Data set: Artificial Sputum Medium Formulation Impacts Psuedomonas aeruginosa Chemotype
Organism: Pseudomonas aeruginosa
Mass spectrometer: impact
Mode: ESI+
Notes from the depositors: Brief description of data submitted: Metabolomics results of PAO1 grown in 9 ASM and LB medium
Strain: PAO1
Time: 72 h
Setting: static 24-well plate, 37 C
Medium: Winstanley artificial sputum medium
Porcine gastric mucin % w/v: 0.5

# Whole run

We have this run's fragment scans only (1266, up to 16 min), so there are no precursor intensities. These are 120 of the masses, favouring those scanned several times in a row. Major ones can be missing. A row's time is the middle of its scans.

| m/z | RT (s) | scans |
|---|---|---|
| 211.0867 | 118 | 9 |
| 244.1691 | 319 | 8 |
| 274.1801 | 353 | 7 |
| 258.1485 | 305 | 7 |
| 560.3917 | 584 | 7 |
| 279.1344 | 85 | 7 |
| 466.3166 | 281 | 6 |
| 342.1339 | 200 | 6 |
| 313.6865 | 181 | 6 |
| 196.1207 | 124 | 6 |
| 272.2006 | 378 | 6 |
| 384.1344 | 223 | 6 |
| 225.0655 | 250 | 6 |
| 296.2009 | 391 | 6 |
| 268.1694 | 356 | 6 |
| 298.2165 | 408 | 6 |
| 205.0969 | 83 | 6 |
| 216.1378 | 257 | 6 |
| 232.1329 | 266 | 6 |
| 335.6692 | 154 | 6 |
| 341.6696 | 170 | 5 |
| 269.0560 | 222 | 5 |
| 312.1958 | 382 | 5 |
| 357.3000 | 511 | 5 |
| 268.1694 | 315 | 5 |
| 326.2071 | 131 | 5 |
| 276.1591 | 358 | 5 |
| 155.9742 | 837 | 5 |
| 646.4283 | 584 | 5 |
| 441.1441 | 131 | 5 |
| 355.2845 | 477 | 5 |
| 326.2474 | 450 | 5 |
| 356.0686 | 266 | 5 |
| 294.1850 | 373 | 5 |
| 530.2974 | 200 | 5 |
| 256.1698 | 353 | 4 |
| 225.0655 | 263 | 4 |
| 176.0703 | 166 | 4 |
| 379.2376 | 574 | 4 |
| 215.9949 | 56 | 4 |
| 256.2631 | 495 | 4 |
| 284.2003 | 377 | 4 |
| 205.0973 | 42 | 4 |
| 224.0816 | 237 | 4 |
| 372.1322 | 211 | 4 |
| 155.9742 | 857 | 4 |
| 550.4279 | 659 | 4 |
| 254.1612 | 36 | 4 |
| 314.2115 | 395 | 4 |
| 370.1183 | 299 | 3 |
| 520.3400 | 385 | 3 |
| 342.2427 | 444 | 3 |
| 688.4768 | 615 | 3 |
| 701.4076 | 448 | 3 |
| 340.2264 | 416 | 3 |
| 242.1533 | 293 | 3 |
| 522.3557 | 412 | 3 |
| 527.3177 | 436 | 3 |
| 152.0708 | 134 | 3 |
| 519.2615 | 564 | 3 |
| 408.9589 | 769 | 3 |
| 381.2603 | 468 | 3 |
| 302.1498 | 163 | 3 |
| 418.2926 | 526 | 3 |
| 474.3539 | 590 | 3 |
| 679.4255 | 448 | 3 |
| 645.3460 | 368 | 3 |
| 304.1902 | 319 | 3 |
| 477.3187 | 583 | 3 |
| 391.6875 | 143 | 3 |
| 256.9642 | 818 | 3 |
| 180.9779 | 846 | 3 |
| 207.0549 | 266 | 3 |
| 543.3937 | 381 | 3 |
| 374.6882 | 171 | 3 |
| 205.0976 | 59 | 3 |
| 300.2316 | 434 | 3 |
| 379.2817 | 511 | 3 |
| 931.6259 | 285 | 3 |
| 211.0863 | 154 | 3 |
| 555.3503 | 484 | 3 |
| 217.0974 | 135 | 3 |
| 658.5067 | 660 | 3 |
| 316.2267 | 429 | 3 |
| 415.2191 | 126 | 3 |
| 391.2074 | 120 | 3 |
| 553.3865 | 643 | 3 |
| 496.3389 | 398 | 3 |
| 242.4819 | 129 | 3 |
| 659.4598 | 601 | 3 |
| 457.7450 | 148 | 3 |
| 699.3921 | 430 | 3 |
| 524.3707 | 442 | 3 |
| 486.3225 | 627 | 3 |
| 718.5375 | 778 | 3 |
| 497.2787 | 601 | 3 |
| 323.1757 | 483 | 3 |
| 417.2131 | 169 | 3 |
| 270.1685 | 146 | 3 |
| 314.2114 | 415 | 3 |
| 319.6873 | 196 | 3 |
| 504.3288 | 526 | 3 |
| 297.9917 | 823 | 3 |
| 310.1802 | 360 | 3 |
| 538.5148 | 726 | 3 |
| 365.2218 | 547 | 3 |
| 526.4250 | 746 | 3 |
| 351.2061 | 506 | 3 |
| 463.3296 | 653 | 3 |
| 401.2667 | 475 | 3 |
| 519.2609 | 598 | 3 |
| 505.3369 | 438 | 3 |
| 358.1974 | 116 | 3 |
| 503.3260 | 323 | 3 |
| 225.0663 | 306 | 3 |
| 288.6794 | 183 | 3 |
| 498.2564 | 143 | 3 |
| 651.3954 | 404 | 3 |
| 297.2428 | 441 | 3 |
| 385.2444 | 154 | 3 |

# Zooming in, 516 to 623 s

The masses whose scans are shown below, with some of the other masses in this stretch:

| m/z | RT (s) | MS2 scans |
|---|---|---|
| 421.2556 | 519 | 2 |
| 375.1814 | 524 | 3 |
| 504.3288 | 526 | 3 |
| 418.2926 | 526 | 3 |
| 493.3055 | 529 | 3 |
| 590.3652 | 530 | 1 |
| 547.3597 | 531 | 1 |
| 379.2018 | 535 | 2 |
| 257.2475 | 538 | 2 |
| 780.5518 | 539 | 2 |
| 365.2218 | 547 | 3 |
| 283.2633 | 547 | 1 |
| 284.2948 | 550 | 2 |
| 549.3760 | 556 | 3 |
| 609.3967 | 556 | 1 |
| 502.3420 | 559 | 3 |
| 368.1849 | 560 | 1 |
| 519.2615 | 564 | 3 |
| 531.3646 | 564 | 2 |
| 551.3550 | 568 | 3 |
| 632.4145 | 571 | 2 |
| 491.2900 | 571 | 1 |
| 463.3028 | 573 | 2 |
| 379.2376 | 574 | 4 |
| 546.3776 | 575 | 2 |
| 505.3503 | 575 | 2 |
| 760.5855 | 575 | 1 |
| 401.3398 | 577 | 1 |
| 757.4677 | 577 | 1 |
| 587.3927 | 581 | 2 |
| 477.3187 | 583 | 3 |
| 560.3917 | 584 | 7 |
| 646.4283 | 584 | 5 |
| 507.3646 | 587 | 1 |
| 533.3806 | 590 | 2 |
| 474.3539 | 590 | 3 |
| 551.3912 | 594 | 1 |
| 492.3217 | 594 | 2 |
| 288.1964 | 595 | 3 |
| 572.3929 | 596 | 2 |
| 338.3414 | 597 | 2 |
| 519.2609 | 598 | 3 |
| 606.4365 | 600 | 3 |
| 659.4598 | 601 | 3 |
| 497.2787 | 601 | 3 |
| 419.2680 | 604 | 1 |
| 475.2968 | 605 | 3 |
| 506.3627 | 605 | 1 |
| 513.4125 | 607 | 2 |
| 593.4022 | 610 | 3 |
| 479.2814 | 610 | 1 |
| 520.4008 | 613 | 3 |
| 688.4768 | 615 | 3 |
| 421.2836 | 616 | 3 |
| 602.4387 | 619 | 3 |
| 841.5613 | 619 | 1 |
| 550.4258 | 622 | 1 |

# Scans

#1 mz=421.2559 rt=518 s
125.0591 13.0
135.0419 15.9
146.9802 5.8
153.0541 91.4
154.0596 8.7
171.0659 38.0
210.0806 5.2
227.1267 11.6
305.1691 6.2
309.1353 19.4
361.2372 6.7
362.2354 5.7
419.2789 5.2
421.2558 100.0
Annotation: Ion formula probably C22H38NaO6+.
Peak assignments:
125.0591 C7H9O2+
135.0419 C6H8NaO2+
153.0541 C8H9O3+
171.0659 C8H11O4+
227.1267 C12H19O4+ (loss of C10H19NaO2)
361.2372 C22H33O4+
421.2558 C22H38NaO6+ precursor

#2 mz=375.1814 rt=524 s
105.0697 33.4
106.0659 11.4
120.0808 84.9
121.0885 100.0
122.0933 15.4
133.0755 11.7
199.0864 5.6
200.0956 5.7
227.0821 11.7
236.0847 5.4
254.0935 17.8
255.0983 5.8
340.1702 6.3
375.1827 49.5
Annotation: C22H23N4O2+; most likely C22H22N4O2 as [M+H]+. No structure assigned.
Structure candidates for C22H22N4O2 [M+H]+, most likely first:
4,6-bis[(2,4-dimethylphenyl)diazenyl]benzene-1,3-diol, Cc1ccc(N=Nc2cc(N=Nc3ccc(C)cc3C)c(O)cc2O)c(C)c1: 0.10
Cc1ccc(NN=c2ccc(=O)c(=NNc3ccc(C)cc3C)c2=O)c(C)c1: 0.10
other: 0.80
Peak assignments:
105.0697 C8H9+
106.0659 C7H8N+
120.0808 C8H10N+
121.0885 C8H11N+•
133.0755 C8H9N2+
199.0864 C12H11N2O+ (loss of C10H12N2O)
227.0821 C13H11N2O2+ (loss of C9H12N2)
254.0935 C14H12N3O2+ (loss of C8H11N)
375.1827 C22H23N4O2+ precursor

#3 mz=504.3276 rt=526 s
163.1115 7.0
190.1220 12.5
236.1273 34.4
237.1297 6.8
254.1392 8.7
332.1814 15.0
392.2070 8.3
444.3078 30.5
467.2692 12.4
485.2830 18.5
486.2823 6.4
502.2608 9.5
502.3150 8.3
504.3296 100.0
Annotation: C27H47NNaO6+; most likely C27H47NO6 as [M+Na]+. No structure assigned. A better scan would help confirm this.
Peak assignments:
163.1115 C11H15O+
190.1220 C12H16NO+
236.1273 C13H18NO3+
254.1392 C13H20NO4+
332.1814 C17H27NNaO4+ (loss of C10H20O2)
444.3078 C25H43NNaO4+ (loss of C2H4O2)
504.3296 C27H47NNaO6+ precursor

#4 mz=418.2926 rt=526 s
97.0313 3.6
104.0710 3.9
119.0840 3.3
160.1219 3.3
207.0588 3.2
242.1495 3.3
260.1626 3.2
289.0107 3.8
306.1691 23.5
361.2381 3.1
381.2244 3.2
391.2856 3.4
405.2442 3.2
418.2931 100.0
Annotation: Ranked ion formulas (unconfirmed): C25H40NO4+ 0.10. By mass alone: 104.0710 C4H10NO2+.

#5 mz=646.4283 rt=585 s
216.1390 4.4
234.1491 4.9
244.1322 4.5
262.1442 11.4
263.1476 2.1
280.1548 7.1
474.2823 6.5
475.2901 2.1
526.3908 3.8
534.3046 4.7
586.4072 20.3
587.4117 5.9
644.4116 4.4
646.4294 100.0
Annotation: Ion formula probably C35H61NNaO8+.
Peak assignments:
216.1390 C14H18NO+
234.1491 C14H20NO2+
244.1322 C15H18NO2+
262.1442 C15H20NO3+
280.1548 C15H22NO4+
474.2823 C25H41NNaO6+ (loss of C10H20O2)
475.2901 C25H42NNaO6+•
526.3908 C33H52NO4+
534.3046 C27H45NNaO8+ (loss of C8H16)
586.4072 C33H57NNaO6+ (loss of C2H4O2)
646.4294 C35H61NNaO8+ precursor

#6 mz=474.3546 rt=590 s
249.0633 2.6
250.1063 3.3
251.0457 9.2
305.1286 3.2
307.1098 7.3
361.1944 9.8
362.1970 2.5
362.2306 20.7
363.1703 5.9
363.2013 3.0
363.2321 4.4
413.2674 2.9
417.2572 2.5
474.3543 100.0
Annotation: Ion formula probably C29H48NO4+. A better scan would help confirm this.

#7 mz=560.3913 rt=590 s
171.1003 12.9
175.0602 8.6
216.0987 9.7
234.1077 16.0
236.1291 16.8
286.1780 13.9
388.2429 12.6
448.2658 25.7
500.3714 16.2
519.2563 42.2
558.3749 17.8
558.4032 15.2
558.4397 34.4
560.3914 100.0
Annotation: Ion formula probably C31H55NNaO6+. A better scan would help confirm this.

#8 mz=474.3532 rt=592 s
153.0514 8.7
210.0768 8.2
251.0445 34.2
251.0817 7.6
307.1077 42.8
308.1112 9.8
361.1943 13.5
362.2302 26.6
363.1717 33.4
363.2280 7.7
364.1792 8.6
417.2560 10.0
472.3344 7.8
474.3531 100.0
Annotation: Unassigned.

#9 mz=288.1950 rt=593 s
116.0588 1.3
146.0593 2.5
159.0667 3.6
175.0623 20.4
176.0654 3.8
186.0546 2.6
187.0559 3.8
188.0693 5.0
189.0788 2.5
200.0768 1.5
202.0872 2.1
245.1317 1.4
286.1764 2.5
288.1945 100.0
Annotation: Composition C18H26NO2+; not identified further. Likely class: Quinolines and derivatives. A better scan would help confirm this.
Peak assignments:
146.0593 C9H8NO+ (loss of C9H18O)
159.0667 C10H9NO+•
175.0623 C10H9NO2+•
188.0693 C11H10NO2+ (loss of C7H16)
189.0788 C11H11NO2+•
202.0872 C12H12NO2+ (loss of C6H14)
288.1945 C18H26NO2+ precursor

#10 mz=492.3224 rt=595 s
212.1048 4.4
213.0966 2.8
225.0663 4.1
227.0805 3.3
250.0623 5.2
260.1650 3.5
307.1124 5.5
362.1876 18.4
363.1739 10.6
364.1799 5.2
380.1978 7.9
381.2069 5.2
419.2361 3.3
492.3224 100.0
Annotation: Ion formula probably C28H47NO4P+. Another ion of the same compound would help confirm this.
Peak assignments:
212.1048 C7H19NO4P+
225.0663 C11H14O3P+
250.0623 C12H13NO3P+
362.1876 C20H29NO3P+ (loss of C8H18O)
363.1739 C20H28O4P+ (loss of C8H19N)
380.1978 C20H31NO4P+ (loss of C8H16)
381.2069 C20H32NO4P+•
419.2361 C24H36O4P+ (loss of C4H11N)
492.3224 C28H47NO4P+ precursor

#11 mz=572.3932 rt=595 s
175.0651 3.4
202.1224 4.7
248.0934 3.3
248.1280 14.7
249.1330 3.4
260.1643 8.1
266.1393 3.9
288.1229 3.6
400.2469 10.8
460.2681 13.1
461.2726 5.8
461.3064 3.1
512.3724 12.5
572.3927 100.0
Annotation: Ion formula probably C32H55NNaO6+.
Peak assignments:
202.1224 C13H16NO+
248.1280 C14H18NO3+
260.1643 C16H22NO2+
266.1393 C14H20NO4+
288.1229 C16H18NO4+
400.2469 C22H35NNaO4+ (loss of C10H20O2)
460.2681 C24H39NNaO6+ (loss of C8H16)
572.3927 C32H55NNaO6+ precursor

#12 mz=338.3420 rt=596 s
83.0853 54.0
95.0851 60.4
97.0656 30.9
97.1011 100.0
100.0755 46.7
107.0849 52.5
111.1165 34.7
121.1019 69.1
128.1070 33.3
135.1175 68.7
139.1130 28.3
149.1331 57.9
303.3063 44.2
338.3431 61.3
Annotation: C22H44NO+; most likely C22H43NO as [M+H]+. No structure assigned. Likely class: Fatty Acyls.
Peak assignments:
83.0853 C6H11+
95.0851 C7H11+
97.0656 C6H9O+
97.1011 C7H13+
100.0755 C5H10NO+
107.0849 C8H11+
111.1165 C8H15+
121.1019 C9H13+
128.1070 C7H14NO+
135.1175 C10H15+
149.1331 C11H17+
338.3431 C22H44NO+ precursor

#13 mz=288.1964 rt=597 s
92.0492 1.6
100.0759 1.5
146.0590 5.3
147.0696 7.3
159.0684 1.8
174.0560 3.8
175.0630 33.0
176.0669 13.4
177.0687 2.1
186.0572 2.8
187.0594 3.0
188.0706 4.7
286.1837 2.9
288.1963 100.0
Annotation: Composition C18H26NO2+; not identified further. Likely class: Quinolines and derivatives. A better scan would help confirm this.
Peak assignments:
92.0492 C6H6N+ (loss of C12H20O2)
100.0759 C5H10NO+ (loss of C13H16O)
146.0590 C9H8NO+ (loss of C9H18O)
175.0630 C10H9NO2+•
188.0706 C11H10NO2+ (loss of C7H16)
288.1963 C18H26NO2+ precursor

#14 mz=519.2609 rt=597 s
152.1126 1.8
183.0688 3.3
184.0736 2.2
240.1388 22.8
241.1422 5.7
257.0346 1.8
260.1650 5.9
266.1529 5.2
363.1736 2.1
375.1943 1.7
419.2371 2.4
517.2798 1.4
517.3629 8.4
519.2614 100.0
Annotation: Ion formula probably C24H40N4NaO5S+. Another ion of the same compound would help confirm this.
Peak assignments:
260.1650 C16H22NO2+
419.2371 C23H35N2O3S+ (loss of CH5N2NaO2)
519.2614 C24H40N4NaO5S+ precursor

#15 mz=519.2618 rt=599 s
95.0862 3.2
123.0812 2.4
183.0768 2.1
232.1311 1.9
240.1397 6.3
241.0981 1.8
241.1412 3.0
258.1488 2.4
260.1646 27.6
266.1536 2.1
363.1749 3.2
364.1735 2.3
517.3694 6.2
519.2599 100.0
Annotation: Ion formula probably C24H40N4NaO5S+. Another ion of the same compound would help confirm this.
Peak assignments:
95.0862 C7H11+
123.0812 C8H11O+
232.1311 C12H19NNaO2+
260.1646 C16H22NO2+
364.1735 C23H26NOS+
519.2599 C24H40N4NaO5S+ precursor

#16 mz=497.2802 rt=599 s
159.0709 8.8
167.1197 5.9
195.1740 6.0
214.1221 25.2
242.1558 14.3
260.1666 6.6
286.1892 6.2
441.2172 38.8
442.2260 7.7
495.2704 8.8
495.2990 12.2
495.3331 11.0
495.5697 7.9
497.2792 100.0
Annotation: Ion formula probably C24H41N4O5S+. A better scan would help confirm this.
Structure candidates for C24H40N4O5S [M+H]+, most likely first:
Cc1c(C)c(S(=O)(=O)NC(N)=NCCCC(N)C(=O)OC(C)(C)C)c(C)c2c1OC(C)(C)CC2: 0.34
other: 0.66
Peak assignments:
195.1740 C13H23O+
214.1221 C14H16NO+
260.1666 C13H26NO2S+
286.1892 C17H24N3O+
441.2172 C20H33N4O5S+ (loss of C4H8)
442.2260 C20H34N4O5S+•
497.2792 C24H41N4O5S+ precursor

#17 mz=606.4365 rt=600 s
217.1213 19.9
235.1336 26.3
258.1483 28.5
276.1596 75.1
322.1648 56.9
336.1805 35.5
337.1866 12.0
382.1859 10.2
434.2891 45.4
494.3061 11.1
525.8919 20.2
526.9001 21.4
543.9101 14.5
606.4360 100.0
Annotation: Ranked ion formulas (unconfirmed): C35H60NO7+ 0.40.

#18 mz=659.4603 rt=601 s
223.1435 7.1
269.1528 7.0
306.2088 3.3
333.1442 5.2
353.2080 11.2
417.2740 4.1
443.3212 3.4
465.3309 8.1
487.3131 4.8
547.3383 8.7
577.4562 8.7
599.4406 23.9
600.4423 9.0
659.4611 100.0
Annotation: C36H64N2NaO7+; most likely C36H64N2O7 as [M+Na]+. No structure assigned. Likely class: Carboxylic acids and derivatives.
Peak assignments:
223.1435 C12H19N2O2+
269.1528 C18H21O2+
306.2088 C21H26N2+•
487.3131 C26H44N2NaO5+ (loss of C10H20O2)
659.4611 C36H64N2NaO7+ precursor

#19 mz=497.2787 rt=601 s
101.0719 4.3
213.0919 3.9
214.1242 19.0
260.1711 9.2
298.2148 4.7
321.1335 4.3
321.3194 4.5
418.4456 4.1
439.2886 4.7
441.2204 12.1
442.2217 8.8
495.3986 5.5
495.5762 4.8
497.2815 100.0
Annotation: [M+H]+ of C24H40N4O5S; best candidate, uncertain: Cc1c(C)c(S(=O)(=O)NC(N)=NCCCC(N)C(=O)OC(C)(C)C)c(C)c2c1OC(C)(C)CC2. A better scan would help confirm this.
Structure candidates for C24H40N4O5S [M+H]+, most likely first:
Cc1c(C)c(S(=O)(=O)NC(N)=NCCCC(N)C(=O)OC(C)(C)C)c(C)c2c1OC(C)(C)CC2: 0.51
Cc1c(C)c(S(=O)(=O)NC(N)=NCCCCNC(=O)OC(C)(C)C)c(C)c2c1OC(C)(C)CC2: 0.04
other: 0.45
Peak assignments:
101.0719 C4H9N2O+
213.0919 C14H13O2+
439.2886 C22H39N4O5+ (loss of C2H2S)
442.2217 C20H34N4O5S+•
497.2815 C24H41N4O5S+ precursor

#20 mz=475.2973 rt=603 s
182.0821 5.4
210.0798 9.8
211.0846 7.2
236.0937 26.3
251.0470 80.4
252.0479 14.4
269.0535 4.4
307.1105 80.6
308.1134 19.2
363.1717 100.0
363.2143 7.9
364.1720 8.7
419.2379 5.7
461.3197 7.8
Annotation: [M+H]+ of C28H43O4P; best candidate, uncertain: bis(2,4-ditert-butylphenyl) hydrogen phosphate, CC(C)(C)c1ccc(OP(=O)(O)Oc2ccc(C(C)(C)C)cc2C(C)(C)C)c(C(C)(C)C)c1. A better scan would help confirm this.
Structure candidates for C28H43O4P [M+H]+, most likely first:
bis(2,4-ditert-butylphenyl) hydrogen phosphate, CC(C)(C)c1ccc(OP(=O)(O)Oc2ccc(C(C)(C)C)cc2C(C)(C)C)c(C(C)(C)C)c1: 0.54
other: 0.46
Peak assignments:
307.1105 C16H20O4P+ (loss of C12H24)
363.1717 C20H28O4P+ (loss of C8H16)

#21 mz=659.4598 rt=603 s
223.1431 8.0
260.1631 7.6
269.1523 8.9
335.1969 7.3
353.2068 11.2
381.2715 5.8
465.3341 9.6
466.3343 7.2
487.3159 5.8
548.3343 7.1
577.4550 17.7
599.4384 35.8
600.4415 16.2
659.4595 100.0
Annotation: C36H64N2NaO7+; most likely C36H64N2O7 as [M+Na]+. No structure assigned. Likely class: Carboxylic acids and derivatives.
Peak assignments:
223.1431 C12H19N2O2+
381.2715 C19H38N2NaO4+
487.3159 C26H44N2NaO5+ (loss of C10H20O2)
599.4384 C34H60N2NaO5+ (loss of C2H4O2)
659.4595 C36H64N2NaO7+ precursor

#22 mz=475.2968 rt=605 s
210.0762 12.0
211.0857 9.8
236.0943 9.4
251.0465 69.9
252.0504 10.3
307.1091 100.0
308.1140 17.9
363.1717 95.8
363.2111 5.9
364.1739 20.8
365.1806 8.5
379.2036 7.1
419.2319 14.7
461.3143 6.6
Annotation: [M+H]+ of C28H43O4P; best candidate, uncertain: bis(2,4-ditert-butylphenyl) hydrogen phosphate, CC(C)(C)c1ccc(OP(=O)(O)Oc2ccc(C(C)(C)C)cc2C(C)(C)C)c(C(C)(C)C)c1. Likely class: Organic phosphoric acids and derivatives.
Structure candidates for C28H43O4P [M+H]+, most likely first:
bis(2,4-ditert-butylphenyl) hydrogen phosphate, CC(C)(C)c1ccc(OP(=O)(O)Oc2ccc(C(C)(C)C)cc2C(C)(C)C)c(C(C)(C)C)c1: 0.68
other: 0.32
Peak assignments:
251.0465 C12H12O4P+
307.1091 C16H20O4P+ (loss of C12H24)
363.1717 C20H28O4P+ (loss of C8H16)
379.2036 C21H32O4P+ (loss of C7H12)
419.2319 C24H36O4P+ (loss of C4H8)

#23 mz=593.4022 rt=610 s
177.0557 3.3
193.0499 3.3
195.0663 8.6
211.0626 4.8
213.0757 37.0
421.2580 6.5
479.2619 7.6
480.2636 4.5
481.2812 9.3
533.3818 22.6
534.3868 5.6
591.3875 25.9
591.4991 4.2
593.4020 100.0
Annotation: [M+Na]+ of C32H58O8; best candidate, uncertain: tris(2-ethylhexyl) 2-acetyloxypropane-1,2,3-tricarboxylate, CCCCC(CC)COC(=O)CC(CC(=O)OCC(CC)CCCC)(OC(C)=O)C(=O)OCC(CC)CCCC. Likely class: Carboxylic acids and derivatives.
Structure candidates for C32H58O8 [M+Na]+, most likely first:
tris(2-ethylhexyl) 2-acetyloxypropane-1,2,3-tricarboxylate, CCCCC(CC)COC(=O)CC(CC(=O)OCC(CC)CCCC)(OC(C)=O)C(=O)OCC(CC)CCCC: 0.56
CC(=O)OC(CC(=O)OCCCCCC(C)C)(CC(=O)OCCCCCC(C)C)C(=O)OCCCCCC(C)C: 0.06
other: 0.38
Peak assignments:
193.0499 C10H9O4+
213.0757 C10H13O5+
421.2580 C22H38NaO6+ (loss of C10H20O2)
479.2619 C24H40NaO8+ (loss of C8H18)
593.4020 C32H58NaO8+ precursor

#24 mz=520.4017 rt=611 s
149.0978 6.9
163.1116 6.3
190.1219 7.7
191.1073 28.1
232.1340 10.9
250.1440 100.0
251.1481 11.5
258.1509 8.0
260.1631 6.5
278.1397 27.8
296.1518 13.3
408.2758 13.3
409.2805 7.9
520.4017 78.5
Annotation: Ion formula probably C28H58NO5S+. A better scan would help confirm this.

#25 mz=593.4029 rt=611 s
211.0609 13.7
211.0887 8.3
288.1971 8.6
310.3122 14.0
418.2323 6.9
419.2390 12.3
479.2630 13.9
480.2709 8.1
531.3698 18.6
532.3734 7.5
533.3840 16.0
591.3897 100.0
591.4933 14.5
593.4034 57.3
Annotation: Ion formula probably C32H58NaO8+. A better scan would help confirm this.

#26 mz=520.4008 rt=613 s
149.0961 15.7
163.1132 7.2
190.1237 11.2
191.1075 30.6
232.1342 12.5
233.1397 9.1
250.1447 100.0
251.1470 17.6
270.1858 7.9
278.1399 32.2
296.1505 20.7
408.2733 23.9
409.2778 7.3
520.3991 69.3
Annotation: Ion formula probably C28H58NO5S+. A better scan would help confirm this.

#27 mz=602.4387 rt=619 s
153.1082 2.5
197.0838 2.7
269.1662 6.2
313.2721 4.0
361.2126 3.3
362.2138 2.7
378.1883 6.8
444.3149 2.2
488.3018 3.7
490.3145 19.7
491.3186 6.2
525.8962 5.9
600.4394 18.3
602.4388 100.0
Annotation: Ion formula probably C34H61NNaO6+.

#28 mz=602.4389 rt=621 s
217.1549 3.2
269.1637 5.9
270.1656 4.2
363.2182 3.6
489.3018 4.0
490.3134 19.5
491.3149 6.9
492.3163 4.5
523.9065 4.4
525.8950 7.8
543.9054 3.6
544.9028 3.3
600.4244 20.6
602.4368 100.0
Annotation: Ion formula probably C34H61NNaO6+. A better scan would help confirm this.

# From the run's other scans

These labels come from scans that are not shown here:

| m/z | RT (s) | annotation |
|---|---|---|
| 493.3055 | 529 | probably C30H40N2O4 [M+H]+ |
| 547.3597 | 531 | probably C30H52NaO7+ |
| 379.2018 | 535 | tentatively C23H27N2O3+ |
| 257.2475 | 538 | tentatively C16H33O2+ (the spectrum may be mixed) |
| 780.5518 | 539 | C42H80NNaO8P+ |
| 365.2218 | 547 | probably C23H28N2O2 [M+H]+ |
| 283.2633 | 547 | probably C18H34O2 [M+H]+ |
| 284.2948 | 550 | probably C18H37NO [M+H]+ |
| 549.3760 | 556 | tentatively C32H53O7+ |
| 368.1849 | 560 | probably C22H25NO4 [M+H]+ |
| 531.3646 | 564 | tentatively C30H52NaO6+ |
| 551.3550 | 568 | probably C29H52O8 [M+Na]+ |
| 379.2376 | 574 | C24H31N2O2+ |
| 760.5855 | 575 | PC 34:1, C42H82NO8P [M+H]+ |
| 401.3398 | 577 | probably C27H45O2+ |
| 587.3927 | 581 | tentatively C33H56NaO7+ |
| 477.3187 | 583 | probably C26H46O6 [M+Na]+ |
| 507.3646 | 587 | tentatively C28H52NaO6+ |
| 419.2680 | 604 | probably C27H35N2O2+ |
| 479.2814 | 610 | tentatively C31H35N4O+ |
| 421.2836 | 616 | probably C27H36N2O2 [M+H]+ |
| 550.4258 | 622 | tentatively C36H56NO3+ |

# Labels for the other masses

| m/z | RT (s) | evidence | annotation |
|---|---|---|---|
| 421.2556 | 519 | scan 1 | tentatively C22H38NaO6+ |
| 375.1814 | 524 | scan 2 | probably C22H22N4O2 [M+H]+ |
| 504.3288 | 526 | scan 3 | probably C27H47NO6 [M+Na]+ |
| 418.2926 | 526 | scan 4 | unassigned |
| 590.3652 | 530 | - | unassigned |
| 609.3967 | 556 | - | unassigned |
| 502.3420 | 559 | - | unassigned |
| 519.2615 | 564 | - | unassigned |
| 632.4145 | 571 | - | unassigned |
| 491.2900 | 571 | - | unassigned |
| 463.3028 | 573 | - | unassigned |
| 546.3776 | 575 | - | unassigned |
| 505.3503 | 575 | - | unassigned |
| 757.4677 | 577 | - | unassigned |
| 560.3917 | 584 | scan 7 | tentatively C31H55NNaO6+ |
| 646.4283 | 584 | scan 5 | tentatively C35H61NNaO8+ |
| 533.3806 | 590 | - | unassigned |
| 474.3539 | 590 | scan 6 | tentatively C29H48NO4+ |
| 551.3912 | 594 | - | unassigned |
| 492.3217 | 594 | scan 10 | tentatively C28H47NO4P+ |
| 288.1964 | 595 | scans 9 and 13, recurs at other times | probably C18H26NO2+ (perhaps background, or a peak's tail) |
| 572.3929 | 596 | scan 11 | tentatively C32H55NNaO6+ |
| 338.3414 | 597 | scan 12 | probably C22H43NO [M+H]+ |
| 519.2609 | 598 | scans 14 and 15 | tentatively C24H40N4NaO5S+ |
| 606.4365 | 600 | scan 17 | unassigned |
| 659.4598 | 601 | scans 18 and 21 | probably C36H64N2O7 [M+Na]+ |
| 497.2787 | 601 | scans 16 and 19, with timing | tentatively Cc1c(C)c(S(=O)(=O)NC(N)=NCCCC(N)C(=O)OC(C)(C)C)c(C)c2c1OC(C)(C)CC2, C24H40N4O5S [M+H]+, though it may just be [M+Na]+ of the molecule that gives 475.2968 (C28H43O4P), usually a lab contaminant |
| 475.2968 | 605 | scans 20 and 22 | tentatively bis(2,4-ditert-butylphenyl) hydrogen phosphate, C28H43O4P [M+H]+, usually a lab contaminant |
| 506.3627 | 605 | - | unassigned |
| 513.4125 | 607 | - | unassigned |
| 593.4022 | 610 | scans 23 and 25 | tentatively tris(2-ethylhexyl) 2-acetyloxypropane-1,2,3-tricarboxylate, C32H58O8 [M+Na]+, usually a lab contaminant |
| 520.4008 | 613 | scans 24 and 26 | tentatively C28H58NO5S+ |
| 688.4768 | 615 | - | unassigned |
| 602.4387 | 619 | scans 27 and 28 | tentatively C34H61NNaO6+ |
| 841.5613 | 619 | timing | probably [2M+H]+ of the molecule that gives 421.2836 (C27H36N2O2) |

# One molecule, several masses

- At 616 s, 2 masses probably come from one molecule, C27H36N2O2: 421.2836 [M+H]+ and 841.5613 [2M+H]+.